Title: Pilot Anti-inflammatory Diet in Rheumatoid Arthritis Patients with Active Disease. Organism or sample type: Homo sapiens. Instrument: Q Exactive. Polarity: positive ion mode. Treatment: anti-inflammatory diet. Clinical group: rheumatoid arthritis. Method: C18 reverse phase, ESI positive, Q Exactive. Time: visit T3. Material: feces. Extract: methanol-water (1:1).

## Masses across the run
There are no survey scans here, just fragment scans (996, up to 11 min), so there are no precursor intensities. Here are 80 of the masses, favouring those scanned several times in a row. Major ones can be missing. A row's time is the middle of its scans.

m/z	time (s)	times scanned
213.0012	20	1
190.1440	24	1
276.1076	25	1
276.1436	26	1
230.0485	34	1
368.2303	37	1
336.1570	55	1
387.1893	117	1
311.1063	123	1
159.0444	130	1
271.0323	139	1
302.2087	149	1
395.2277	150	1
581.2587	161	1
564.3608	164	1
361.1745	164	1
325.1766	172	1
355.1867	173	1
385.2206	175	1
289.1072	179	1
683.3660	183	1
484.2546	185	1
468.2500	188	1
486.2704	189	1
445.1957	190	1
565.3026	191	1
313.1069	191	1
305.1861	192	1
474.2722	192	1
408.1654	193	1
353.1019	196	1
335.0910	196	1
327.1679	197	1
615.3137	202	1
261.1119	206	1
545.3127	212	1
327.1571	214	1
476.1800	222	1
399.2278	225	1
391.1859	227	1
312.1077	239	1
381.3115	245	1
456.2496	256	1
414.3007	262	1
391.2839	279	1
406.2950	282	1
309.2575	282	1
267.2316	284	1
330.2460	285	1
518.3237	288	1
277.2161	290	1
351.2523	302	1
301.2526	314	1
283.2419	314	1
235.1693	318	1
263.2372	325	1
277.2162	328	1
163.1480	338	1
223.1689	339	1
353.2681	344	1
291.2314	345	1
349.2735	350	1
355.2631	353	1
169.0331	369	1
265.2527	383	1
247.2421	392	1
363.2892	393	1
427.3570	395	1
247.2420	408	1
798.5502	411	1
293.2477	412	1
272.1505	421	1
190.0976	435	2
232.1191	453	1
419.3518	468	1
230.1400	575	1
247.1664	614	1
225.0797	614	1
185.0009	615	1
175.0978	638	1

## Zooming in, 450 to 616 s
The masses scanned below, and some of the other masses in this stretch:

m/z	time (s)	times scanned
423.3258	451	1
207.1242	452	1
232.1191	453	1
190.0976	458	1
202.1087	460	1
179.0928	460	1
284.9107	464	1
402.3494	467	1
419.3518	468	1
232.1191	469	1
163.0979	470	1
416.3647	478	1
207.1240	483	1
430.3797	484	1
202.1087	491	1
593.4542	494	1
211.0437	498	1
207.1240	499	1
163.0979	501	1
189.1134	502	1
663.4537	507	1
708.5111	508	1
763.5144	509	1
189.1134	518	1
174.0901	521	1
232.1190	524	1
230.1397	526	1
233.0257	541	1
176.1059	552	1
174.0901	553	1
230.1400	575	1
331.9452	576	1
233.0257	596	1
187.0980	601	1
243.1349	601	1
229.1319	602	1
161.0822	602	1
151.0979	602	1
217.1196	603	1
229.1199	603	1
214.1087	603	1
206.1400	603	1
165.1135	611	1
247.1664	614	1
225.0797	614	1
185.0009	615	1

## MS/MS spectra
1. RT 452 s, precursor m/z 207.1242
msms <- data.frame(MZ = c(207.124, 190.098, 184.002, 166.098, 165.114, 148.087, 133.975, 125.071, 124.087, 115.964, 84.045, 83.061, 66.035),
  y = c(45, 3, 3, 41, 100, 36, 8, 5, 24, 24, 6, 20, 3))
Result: The ion is C10H15N4O+.
Annotated peaks: 83.061 C4H7N2+ | 84.045 C4H6NO+ | 124.087 C6H10N3+ (loss of C4H5NO) | 125.071 C6H9N2O+ (loss of C4H6N2) | 148.087 C8H10N3+ (loss of C2H5NO) | 165.114 C8H13N4+ (loss of C2H2O) | 166.098 C8H12N3O+ (loss of C2H3N) | 207.124 precursor

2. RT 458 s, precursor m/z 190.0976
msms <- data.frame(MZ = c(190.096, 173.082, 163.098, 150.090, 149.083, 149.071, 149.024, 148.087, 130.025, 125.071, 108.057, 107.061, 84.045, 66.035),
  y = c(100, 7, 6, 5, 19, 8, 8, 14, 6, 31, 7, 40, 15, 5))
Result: Mass differences fit C2H2O to 148.087. Fragments with one fitting formula: 149.083 C7H9N4+, 148.087 C8H10N3+, 107.061 C6H7N2+, 84.045 C4H6NO+, 66.035 C4H4N+. Formula: undetermined. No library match.

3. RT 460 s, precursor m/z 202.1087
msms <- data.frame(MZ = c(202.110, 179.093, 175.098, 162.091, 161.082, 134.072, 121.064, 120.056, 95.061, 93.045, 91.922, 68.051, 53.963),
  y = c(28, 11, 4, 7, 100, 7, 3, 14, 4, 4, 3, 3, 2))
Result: The ion is C10H12N5+.
Annotated peaks: 93.045 C5H5N2+ | 95.061 C5H7N2+ | 120.056 C6H6N3+ (loss of C4H6N2) | 134.072 C7H8N3+ (loss of C3H4N2) | 161.082 C8H9N4+ (loss of C2H3N) | 202.110 precursor

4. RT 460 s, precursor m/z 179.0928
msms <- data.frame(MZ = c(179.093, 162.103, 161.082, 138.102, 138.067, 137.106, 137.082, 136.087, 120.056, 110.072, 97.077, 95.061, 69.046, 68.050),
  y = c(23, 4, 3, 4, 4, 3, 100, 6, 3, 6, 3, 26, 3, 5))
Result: The ion is C8H11N4O+.
Annotated peaks: 68.050 C4H6N+ | 95.061 C5H7N2+ (loss of C3H4N2O) | 110.072 C5H8N3+ (loss of C3H3NO) | 136.087 C7H10N3+ (loss of HNCO) | 137.082 C6H9N4+ (loss of C2H2O) | 138.067 C6H8N3O+ (loss of C2H3N) | 179.093 precursor

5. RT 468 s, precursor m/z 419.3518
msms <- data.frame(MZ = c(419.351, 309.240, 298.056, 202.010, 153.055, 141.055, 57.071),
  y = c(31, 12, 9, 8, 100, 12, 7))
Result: Ion C27H47O3+, likely [M+H]+ of C27H46O3; structure open.
Annotated peaks: 57.071 C4H9+ | 141.055 C7H9O3+ | 153.055 C8H9O3+ | 419.351 precursor
Structure candidates for C27H46O3 [M+H]+, most likely first: CCCCCCCCCCCCCCCCCCCCC1=CC(=O)C=C(OC)C1=O (in silico), p=0.08 | COc1c(O)cc(O)cc1CCC(C)CCCC(C)CCCC(C)CCC=C(C)C, p=0.04 | none of these, p=0.88

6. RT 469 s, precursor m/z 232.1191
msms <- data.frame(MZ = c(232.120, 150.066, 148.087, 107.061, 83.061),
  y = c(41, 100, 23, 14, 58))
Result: Tentative composition C11H14N5O+. The call may need more than this one scan.
Annotated peaks: 83.061 C4H7N2+ | 107.061 C6H7N2+ | 148.087 C8H10N3+ (loss of C3H4N2O) | 150.066 C7H8N3O+ (loss of C4H6N2) | 232.120 precursor

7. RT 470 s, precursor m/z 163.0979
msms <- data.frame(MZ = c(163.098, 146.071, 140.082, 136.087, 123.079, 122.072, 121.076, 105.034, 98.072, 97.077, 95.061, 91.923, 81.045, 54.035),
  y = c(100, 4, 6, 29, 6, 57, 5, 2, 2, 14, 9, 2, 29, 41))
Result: The ion is C8H11N4+.
Annotated peaks: 54.035 C3H4N+ | 81.045 C4H5N2+ (loss of C4H6N2) | 95.061 C5H7N2+ (loss of C3H4N2) | 97.077 C5H9N2+ (loss of C3H2N2) | 98.072 C4H8N3+ (loss of C4H3N) | 121.076 C7H9N2+ (loss of CH2N2) | 122.072 C6H8N3+ (loss of C2H3N) | 123.079 C6H9N3+• | 136.087 C7H10N3+ (loss of HCN) | 146.071 C8H8N3+ (loss of NH3) | 163.098 precursor

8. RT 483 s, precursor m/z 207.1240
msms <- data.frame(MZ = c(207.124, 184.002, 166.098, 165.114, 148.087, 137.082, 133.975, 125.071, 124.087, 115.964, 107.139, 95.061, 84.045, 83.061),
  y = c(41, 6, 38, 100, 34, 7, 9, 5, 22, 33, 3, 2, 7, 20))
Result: The ion is C10H15N4O+.
Annotated peaks: 83.061 C4H7N2+ | 84.045 C4H6NO+ | 124.087 C6H10N3+ (loss of C4H5NO) | 125.071 C6H9N2O+ (loss of C4H6N2) | 137.082 C6H9N4+ (loss of C4H6O) | 148.087 C8H10N3+ (loss of C2H5NO) | 165.114 C8H13N4+ (loss of C2H2O) | 166.098 C8H12N3O+ (loss of C2H3N) | 207.124 precursor

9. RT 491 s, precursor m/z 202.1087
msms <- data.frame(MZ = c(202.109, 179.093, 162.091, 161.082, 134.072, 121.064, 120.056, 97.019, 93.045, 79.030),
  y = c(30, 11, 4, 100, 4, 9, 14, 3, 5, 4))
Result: The ion is C10H12N5+.
Annotated peaks: 79.030 C4H3N2+ | 93.045 C5H5N2+ | 120.056 C6H6N3+ (loss of C4H6N2) | 161.082 C8H9N4+ (loss of C2H3N) | 202.109 precursor

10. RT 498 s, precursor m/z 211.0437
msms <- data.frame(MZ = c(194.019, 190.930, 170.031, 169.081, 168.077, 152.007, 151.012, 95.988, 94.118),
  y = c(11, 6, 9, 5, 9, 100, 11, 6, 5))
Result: Mass differences fit NH3 to 194.019. Ranked ion formulas (unconfirmed): C5H8N4NaO4+ 0.15. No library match.

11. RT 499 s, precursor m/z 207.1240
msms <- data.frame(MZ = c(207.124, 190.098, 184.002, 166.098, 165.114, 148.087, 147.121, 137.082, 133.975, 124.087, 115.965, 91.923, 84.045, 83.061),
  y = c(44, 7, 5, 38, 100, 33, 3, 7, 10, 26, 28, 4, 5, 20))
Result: The ion is C10H15N4O+.
Annotated peaks: 83.061 C4H7N2+ | 84.045 C4H6NO+ | 124.087 C6H10N3+ (loss of C4H5NO) | 137.082 C6H9N4+ (loss of C4H6O) | 148.087 C8H10N3+ (loss of C2H5NO) | 165.114 C8H13N4+ (loss of C2H2O) | 166.098 C8H12N3O+ (loss of C2H3N) | 190.098 C10H12N3O+ (loss of NH3) | 207.124 precursor

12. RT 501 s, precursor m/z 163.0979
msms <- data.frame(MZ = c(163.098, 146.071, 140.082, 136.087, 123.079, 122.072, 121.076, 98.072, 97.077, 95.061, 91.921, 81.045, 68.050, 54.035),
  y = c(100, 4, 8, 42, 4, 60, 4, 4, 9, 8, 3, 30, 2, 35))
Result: The ion is C8H11N4+.
Annotated peaks: 54.035 C3H4N+ | 81.045 C4H5N2+ (loss of C4H6N2) | 95.061 C5H7N2+ (loss of C3H4N2) | 97.077 C5H9N2+ (loss of C3H2N2) | 98.072 C4H8N3+ (loss of C4H3N) | 121.076 C7H9N2+ (loss of CH2N2) | 122.072 C6H8N3+ (loss of C2H3N) | 136.087 C7H10N3+ (loss of HCN) | 146.071 C8H8N3+ (loss of NH3) | 163.098 precursor

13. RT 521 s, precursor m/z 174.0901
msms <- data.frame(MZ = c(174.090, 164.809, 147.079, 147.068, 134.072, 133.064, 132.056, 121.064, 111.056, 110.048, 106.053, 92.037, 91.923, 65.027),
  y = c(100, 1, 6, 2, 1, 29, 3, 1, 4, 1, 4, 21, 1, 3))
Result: Mass differences fit HCN to 147.079. Fragments with one fitting formula: 132.056 C7H6N3+. Formula: undetermined. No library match.

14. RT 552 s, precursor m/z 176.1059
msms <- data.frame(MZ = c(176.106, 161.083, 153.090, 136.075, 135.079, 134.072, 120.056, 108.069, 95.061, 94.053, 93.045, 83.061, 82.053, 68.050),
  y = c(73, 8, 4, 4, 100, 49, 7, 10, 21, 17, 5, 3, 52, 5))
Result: Fragments with one fitting formula: 161.083 C8H9N4+, 134.072 C7H8N3+, 120.056 C6H6N3+. Formula: undetermined. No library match.

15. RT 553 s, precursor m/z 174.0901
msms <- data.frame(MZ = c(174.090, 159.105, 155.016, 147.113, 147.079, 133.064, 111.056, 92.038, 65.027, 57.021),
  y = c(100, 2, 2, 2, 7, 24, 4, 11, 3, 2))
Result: Mass differences fit HCN to 147.079. Formula: undetermined. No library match.

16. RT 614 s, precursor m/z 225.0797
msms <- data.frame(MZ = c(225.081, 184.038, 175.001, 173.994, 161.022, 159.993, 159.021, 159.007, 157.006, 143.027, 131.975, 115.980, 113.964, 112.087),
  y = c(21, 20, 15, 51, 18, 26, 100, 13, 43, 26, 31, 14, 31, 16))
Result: Formula: undetermined. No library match.

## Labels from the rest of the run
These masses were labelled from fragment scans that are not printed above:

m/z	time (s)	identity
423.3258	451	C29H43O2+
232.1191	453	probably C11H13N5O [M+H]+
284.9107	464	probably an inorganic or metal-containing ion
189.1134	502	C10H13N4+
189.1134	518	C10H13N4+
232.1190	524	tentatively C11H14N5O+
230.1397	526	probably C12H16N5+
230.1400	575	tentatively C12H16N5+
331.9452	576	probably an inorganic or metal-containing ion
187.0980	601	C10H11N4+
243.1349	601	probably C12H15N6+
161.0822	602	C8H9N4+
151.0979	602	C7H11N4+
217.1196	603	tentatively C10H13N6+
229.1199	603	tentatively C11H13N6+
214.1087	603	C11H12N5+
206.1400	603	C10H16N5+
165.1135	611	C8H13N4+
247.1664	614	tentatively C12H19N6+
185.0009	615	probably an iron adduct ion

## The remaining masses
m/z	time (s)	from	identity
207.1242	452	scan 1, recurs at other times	C10H15N4O+ (perhaps background, or a peak's tail)
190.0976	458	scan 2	unknown
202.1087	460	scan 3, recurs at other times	C10H12N5+ (perhaps background, or a peak's tail)
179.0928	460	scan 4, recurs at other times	C8H11N4O+ (perhaps background, or a peak's tail)
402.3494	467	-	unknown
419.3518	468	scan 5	probably C27H46O3 [M+H]+
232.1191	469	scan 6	tentatively C11H14N5O+
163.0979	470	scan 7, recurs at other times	C8H11N4+ (perhaps background, or a peak's tail)
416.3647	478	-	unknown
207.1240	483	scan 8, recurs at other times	C10H15N4O+ (perhaps background, or a peak's tail)
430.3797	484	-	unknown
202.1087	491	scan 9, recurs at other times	C10H12N5+ (perhaps background, or a peak's tail)
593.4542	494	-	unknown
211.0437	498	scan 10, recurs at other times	unknown (perhaps background, or a peak's tail)
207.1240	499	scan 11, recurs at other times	C10H15N4O+ (perhaps background, or a peak's tail)
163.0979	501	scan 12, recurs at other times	C8H11N4+ (perhaps background, or a peak's tail)
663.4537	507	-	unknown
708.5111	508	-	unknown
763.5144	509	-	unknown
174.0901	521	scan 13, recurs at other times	unknown (perhaps background, or a peak's tail)
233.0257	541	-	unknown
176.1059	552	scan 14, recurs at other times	unknown (perhaps background, or a peak's tail)
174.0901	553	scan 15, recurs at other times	unknown (perhaps background, or a peak's tail)
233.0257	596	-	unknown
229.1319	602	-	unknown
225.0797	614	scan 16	unknown